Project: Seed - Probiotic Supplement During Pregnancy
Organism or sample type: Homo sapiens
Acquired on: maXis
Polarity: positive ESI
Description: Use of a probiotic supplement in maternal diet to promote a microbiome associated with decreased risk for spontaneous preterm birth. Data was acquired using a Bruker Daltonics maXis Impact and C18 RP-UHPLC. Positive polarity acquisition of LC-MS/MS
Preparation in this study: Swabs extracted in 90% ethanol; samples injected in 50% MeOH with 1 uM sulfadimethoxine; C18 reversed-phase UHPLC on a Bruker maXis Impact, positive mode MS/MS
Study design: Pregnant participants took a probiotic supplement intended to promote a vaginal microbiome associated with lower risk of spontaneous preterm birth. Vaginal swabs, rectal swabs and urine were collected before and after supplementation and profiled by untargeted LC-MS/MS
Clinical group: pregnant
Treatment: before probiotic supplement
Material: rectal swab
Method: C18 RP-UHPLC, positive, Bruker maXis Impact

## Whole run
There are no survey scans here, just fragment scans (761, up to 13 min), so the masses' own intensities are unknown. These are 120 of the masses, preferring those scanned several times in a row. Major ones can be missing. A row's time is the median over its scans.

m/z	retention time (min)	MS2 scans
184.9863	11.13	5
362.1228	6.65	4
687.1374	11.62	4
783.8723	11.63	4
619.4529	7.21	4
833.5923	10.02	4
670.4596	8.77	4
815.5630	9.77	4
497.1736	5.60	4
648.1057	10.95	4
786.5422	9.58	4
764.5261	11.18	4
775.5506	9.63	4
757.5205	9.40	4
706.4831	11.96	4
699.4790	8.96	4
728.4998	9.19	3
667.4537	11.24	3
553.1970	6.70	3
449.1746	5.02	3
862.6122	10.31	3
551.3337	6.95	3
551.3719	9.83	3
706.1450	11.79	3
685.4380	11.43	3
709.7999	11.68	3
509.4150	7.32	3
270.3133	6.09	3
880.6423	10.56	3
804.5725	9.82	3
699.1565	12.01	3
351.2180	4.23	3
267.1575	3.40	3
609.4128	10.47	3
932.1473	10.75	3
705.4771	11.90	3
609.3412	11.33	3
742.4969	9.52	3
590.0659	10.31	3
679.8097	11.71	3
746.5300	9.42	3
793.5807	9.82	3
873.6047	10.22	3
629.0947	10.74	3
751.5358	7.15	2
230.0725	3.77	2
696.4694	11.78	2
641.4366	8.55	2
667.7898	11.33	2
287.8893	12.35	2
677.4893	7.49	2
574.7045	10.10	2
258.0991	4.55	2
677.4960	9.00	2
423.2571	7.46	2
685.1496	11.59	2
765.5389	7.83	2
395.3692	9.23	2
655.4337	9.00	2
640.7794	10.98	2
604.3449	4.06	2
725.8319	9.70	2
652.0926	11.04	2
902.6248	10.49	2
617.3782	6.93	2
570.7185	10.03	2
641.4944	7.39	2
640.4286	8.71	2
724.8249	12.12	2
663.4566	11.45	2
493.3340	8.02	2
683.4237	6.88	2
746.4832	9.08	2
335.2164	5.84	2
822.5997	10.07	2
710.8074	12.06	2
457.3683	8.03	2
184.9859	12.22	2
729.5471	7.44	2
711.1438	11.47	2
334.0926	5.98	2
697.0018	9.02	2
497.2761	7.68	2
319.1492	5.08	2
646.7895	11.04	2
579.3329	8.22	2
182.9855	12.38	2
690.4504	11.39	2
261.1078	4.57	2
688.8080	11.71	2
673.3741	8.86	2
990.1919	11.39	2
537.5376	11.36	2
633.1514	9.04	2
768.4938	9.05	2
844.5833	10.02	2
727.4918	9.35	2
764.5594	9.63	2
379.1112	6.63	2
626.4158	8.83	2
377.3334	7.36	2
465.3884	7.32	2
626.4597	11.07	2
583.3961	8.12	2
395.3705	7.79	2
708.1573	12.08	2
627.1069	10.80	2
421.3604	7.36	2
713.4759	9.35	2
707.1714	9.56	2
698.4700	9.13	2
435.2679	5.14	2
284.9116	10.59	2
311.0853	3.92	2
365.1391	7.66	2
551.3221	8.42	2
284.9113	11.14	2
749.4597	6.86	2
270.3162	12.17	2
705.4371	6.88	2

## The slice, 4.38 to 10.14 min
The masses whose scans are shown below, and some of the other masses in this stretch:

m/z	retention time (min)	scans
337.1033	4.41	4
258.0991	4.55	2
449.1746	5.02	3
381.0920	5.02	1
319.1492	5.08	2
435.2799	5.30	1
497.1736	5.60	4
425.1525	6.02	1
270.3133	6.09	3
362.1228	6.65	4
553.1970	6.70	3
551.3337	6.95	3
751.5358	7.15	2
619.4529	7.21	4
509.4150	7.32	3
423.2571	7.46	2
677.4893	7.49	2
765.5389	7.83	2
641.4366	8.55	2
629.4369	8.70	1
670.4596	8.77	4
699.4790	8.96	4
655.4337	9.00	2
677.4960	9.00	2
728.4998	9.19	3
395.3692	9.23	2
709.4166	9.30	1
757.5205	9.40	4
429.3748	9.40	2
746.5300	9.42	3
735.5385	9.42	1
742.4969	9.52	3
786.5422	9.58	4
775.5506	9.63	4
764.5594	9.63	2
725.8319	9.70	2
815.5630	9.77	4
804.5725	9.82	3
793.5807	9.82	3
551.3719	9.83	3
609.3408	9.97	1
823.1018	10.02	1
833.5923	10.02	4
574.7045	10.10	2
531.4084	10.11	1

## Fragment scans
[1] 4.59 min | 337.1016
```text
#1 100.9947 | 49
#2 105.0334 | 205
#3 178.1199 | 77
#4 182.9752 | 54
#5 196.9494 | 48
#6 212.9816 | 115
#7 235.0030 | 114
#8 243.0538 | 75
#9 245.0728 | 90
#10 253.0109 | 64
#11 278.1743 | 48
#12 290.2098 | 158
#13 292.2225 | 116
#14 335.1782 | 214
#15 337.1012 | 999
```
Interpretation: Best ion formula, uncertain: C18H18NaO5+. This ion alone may not settle the call.

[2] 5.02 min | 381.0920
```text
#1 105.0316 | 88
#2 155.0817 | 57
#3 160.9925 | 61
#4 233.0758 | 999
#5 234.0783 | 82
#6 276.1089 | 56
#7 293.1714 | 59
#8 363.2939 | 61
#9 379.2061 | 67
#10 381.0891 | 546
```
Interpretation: Formula candidates: C16H17N2O9+ 0.18. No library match.

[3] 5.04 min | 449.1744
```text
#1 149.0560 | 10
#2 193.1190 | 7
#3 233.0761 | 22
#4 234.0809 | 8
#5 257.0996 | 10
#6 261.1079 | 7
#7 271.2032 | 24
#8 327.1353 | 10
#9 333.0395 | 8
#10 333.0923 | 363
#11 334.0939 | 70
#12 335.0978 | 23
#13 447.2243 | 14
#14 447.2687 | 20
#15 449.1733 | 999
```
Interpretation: Best ion formula, uncertain: C21H30NaO9+. This scan alone may not settle the call. (p = 0.67).
Fragment ions: m/z 233.0761 C11H14NaO4+; m/z 333.0923 C15H18NaO7+ loss of C6H12O2

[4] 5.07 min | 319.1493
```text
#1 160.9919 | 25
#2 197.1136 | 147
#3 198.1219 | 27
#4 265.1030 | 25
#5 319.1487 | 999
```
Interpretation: The ion is C16H24NaO5+. This scan alone may not settle the call. (p = 0.92).
Fragment ions: m/z 197.1136 C9H18NaO3+ loss of C7H6O2; m/z 265.1030 C12H18NaO5+ loss of C4H6; m/z 319.1487 C16H24NaO5+ precursor
Ranked candidates for C16H24O5 [M+Na]+: exiproben, CCCCCCOCC(O)COc1ccccc1C(=O)O (0.16); none of these (0.84)

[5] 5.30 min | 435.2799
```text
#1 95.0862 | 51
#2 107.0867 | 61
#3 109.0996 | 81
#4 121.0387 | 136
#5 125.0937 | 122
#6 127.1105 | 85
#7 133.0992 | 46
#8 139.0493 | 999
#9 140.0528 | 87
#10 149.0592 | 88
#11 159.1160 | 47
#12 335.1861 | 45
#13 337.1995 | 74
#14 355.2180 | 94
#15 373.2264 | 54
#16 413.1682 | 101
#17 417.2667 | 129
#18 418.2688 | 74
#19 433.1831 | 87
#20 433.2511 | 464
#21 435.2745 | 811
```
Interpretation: Precursor loses H2O to 417.2667. Low-mass fragments fit 107.0867 C8H11+, 95.0862 C7H11+. No confident formula. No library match.

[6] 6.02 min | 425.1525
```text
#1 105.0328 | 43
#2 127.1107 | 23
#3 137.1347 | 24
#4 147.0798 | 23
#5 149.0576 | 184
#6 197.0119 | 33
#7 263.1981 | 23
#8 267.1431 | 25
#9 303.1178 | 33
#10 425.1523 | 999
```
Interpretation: Best ion formula, uncertain: C22H26NaO7+. This scan alone may not settle the call. (p = 0.65).
Fragment ions: m/z 127.1107 C8H15O+; m/z 149.0576 C7H10NaO2+; m/z 303.1178 C15H20NaO5+ loss of C7H6O2

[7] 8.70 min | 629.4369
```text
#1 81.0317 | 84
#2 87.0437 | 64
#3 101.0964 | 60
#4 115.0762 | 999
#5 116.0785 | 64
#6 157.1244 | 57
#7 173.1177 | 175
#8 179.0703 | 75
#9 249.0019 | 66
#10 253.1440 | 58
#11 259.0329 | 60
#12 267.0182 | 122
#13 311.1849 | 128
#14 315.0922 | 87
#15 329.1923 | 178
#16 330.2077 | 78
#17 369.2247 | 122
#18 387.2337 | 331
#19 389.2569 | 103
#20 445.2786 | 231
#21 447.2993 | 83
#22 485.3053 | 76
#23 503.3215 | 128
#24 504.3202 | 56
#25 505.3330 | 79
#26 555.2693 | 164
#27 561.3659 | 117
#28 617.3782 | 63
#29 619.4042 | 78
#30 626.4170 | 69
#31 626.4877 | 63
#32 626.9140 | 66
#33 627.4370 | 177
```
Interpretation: Low-mass fragments fit 157.1244 C9H17O2+, 87.0437 C4H7O2+. No confident formula. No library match.

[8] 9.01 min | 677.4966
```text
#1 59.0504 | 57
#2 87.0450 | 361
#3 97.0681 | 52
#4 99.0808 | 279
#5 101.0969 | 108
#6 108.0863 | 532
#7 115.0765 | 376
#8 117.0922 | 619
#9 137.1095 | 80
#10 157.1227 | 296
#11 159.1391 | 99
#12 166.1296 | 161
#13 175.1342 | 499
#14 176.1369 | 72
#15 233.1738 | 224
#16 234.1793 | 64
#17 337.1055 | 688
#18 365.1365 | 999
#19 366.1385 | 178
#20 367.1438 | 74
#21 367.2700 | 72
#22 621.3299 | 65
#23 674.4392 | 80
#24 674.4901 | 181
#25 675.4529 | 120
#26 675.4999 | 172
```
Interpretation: Low-mass fragments fit 87.0450 C4H7O2+, 59.0504 C3H7O+. No confident formula. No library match.

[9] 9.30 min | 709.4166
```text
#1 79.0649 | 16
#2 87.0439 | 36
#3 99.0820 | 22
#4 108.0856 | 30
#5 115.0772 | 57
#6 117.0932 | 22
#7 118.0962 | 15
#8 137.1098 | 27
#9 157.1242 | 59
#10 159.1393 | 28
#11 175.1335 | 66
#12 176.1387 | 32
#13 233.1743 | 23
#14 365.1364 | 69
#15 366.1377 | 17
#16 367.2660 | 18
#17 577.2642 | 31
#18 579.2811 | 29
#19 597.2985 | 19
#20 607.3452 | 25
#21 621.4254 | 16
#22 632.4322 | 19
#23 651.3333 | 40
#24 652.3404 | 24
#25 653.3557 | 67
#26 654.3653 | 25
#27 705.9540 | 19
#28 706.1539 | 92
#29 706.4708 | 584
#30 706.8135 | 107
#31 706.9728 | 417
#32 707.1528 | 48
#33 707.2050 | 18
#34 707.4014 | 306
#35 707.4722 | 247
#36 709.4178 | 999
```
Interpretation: Precursor loses C4H8 to 653.3557. Low-mass fragments fit 157.1242 C9H17O2+, 115.0772 C6H11O2+, 87.0439 C4H7O2+. No confident formula. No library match.

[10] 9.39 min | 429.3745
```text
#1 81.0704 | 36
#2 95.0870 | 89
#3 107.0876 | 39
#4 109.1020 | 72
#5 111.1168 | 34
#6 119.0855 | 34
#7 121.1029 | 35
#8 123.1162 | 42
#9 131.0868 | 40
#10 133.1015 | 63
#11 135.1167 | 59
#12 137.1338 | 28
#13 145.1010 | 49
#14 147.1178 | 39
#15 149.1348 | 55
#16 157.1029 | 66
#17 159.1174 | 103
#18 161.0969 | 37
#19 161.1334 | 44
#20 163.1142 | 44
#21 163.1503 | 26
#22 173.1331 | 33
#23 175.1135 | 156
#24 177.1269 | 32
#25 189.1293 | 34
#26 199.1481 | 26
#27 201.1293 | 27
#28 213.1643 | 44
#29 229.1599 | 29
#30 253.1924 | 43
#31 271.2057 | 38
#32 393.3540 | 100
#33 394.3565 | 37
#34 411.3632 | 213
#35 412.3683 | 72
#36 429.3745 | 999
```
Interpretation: [M+H]+ of C29H48O2; a weak lead is CCC(CCC(C)C1CCC2C3C(=O)C=C4CC(O)CCC4(C)C3CCC12C)C(C)C or something close to it. (p = 0.51).
Fragment ions: m/z 81.0704 C6H9+; m/z 95.0870 C7H11+; m/z 109.1020 C8H13+; m/z 111.1168 C8H15+; m/z 119.0855 C9H11+; m/z 121.1029 C9H13+; m/z 123.1162 C9H15+; m/z 131.0868 C10H11+; m/z 133.1015 C10H13+; m/z 135.1167 C10H15+; m/z 137.1338 C10H17+; m/z 145.1010 C11H13+; m/z 147.1178 C11H15+; m/z 157.1029 C12H13+; m/z 159.1174 C12H15+; m/z 161.0969 C11H13O+; m/z 161.1334 C12H17+; m/z 163.1503 C12H19+; m/z 173.1331 C13H17+; m/z 175.1135 C12H15O+; m/z 177.1269 C12H17O+; m/z 189.1293 C13H17O+; m/z 199.1481 C15H19+; m/z 201.1293 C14H17O+; m/z 213.1643 C16H21+; m/z 229.1599 C16H21O+; m/z 271.2057 C19H27O+ loss of C10H22O; m/z 393.3540 C29H45+ loss of 2 H2O; m/z 411.3632 C29H47O+ loss of H2O; m/z 429.3745 C29H49O2+ precursor
Ranked candidates for C29H48O2 [M+H]+: CCC(CCC(C)C1CCC2C3C(=O)C=C4CC(O)CCC4(C)C3CCC12C)C(C)C (0.24); 6alpha-hydroxystigmast-4-en-3-one, CCC(CCC(C)C1CCC2C3CC(O)C4=CC(=O)CCC4(C)C3CCC12C)C(C)C (0.10); CCC(CCC(C)C1CCC2C3C(C=O)=C4CC(O)CCC4(C)C3CCC12C)C(C)C (0.05); none of these (0.61)

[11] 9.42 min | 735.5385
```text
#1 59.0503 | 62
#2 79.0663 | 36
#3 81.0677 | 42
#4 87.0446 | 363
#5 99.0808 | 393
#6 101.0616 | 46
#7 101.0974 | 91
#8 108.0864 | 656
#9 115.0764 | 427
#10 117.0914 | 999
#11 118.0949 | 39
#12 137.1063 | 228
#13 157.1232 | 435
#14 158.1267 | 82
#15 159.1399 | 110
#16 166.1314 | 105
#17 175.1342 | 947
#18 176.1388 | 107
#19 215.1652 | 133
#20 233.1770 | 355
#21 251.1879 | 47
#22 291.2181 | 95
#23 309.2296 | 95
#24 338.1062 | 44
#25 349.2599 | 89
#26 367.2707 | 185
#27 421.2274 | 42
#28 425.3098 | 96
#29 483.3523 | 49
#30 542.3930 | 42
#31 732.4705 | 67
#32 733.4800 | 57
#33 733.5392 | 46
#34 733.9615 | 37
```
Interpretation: Low-mass fragments fit 159.1399 C9H19O2+, 87.0446 C4H7O2+, 59.0503 C3H7O+. No confident formula. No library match.

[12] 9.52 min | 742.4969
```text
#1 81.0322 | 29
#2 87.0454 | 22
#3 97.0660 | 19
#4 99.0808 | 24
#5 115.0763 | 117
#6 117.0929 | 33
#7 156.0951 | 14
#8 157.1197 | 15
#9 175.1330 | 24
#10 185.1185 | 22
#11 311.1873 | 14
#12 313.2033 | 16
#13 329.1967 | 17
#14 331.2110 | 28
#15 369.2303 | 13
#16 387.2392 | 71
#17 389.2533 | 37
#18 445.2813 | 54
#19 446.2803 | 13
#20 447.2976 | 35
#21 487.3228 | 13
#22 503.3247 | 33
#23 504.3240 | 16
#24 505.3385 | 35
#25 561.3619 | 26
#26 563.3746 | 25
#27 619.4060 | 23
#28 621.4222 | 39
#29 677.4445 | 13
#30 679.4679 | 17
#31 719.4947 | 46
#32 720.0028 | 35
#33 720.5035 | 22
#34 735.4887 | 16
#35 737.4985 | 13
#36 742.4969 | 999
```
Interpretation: Low-mass fragments fit 117.0929 C6H13O2+, 87.0454 C4H7O2+. Formula candidates: C40H73NO9P+ 0.11. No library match.

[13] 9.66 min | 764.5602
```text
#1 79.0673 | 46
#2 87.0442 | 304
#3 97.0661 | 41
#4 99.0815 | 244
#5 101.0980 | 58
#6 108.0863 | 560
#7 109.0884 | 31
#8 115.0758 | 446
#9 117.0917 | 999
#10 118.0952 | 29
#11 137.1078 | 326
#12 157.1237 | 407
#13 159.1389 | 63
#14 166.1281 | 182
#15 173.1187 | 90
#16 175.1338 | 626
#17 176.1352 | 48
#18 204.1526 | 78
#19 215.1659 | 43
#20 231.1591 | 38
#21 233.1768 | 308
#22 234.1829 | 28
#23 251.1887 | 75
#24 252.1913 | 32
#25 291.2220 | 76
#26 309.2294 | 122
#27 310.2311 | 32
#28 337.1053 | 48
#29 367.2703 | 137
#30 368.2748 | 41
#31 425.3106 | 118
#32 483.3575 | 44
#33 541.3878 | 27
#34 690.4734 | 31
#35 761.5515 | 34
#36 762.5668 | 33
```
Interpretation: Best ion formula, uncertain: C44H79NO7P+. This scan alone may not settle the call. (p = 0.81).
Fragment ions: m/z 87.0442 C4H7O2+; m/z 97.0661 C6H9O+; m/z 99.0815 C6H11O+; m/z 101.0980 C6H13O+; m/z 115.0758 C6H11O2+; m/z 117.0917 C6H13O2+; m/z 157.1237 C9H17O2+; m/z 159.1389 C9H19O2+; m/z 173.1187 C9H17O3+; m/z 175.1338 C9H19O3+; m/z 215.1659 C12H23O3+; m/z 233.1768 C12H25O4+; m/z 425.3106 C28H41O3+; m/z 483.3575 C28H52O4P+

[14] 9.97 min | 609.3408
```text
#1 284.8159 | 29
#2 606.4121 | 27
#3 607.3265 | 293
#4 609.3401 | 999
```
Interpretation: Best ion formula, uncertain: C34H50NaO8+. This scan alone may not settle the call.

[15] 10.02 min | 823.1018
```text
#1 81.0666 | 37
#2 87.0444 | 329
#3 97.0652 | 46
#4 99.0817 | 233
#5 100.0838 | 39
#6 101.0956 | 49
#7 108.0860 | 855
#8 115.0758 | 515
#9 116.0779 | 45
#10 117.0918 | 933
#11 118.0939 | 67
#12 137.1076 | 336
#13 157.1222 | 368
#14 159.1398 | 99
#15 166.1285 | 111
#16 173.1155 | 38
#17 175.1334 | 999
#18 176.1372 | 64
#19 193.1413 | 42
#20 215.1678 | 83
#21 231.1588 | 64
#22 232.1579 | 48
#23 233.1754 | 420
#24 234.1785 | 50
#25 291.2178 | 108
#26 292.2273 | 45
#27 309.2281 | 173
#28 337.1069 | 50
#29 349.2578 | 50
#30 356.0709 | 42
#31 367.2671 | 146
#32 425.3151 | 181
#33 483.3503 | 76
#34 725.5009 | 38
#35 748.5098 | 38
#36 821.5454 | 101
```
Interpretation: Low-mass fragments fit 159.1398 C9H19O2+, 87.0444 C4H7O2+. No confident formula. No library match.

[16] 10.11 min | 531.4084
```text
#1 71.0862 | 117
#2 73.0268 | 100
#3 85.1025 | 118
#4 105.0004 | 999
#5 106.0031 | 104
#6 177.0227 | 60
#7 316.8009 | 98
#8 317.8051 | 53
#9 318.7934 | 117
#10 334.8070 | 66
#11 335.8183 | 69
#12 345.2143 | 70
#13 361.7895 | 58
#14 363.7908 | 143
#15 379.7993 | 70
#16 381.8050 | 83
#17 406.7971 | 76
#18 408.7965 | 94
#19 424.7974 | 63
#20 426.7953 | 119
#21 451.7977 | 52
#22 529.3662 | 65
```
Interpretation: [M+H]+ of C30H58O5S; a weak lead is Didodecyl 3,3'-sulphinylbispropionate, CCCCCCCCCCCCOC(=O)CC[S+]([O-])CCC(=O)OCCCCCCCCCCCC or something close to it. (p = 0.66).
Fragment ions: m/z 71.0862 C5H11+; m/z 73.0268 C3H5O2+; m/z 85.1025 C6H13+; m/z 105.0004 C3H5O2S+; m/z 177.0227 C6H9O4S+

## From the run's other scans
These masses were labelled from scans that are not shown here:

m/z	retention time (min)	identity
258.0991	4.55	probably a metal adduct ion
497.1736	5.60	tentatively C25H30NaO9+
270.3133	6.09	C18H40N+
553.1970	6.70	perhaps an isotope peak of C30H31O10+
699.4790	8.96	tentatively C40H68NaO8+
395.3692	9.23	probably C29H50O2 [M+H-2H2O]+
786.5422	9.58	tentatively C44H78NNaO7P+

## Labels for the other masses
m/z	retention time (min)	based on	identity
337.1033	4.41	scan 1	tentatively C18H18NaO5+
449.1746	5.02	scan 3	tentatively C21H30NaO9+
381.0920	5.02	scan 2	unlabelled
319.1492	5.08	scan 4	probably C16H24NaO5+
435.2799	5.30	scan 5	unlabelled
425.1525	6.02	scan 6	tentatively C22H26NaO7+
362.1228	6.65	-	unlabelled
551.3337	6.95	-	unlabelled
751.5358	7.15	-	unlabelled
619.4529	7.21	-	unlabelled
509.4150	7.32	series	likely a PEG-type polymer or detergent, in a series with steps of C2H4O
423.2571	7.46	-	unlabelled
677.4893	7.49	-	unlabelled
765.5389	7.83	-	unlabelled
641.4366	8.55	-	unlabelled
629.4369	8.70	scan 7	unlabelled
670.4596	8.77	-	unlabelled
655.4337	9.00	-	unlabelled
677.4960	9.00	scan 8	unlabelled
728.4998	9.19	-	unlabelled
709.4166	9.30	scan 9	unlabelled
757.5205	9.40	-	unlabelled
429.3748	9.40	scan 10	tentatively CCC(CCC(C)C1CCC2C3C(=O)C=C4CC(O)CCC4(C)C3CCC12C)C(C)C or an isomer, C29H48O2 [M+H]+
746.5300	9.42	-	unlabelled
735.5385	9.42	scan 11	unlabelled
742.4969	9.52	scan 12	unlabelled
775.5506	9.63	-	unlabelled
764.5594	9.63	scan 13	tentatively C44H79NO7P+
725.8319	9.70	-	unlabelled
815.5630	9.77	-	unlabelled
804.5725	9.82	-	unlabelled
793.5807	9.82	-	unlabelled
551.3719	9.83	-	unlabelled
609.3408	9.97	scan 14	tentatively C34H50NaO8+
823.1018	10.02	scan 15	unlabelled
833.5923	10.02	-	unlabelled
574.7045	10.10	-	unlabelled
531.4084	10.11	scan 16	tentatively Didodecyl 3,3'-sulphinylbispropionate or an isomer, C30H58O5S [M+H]+, usually a lab contaminant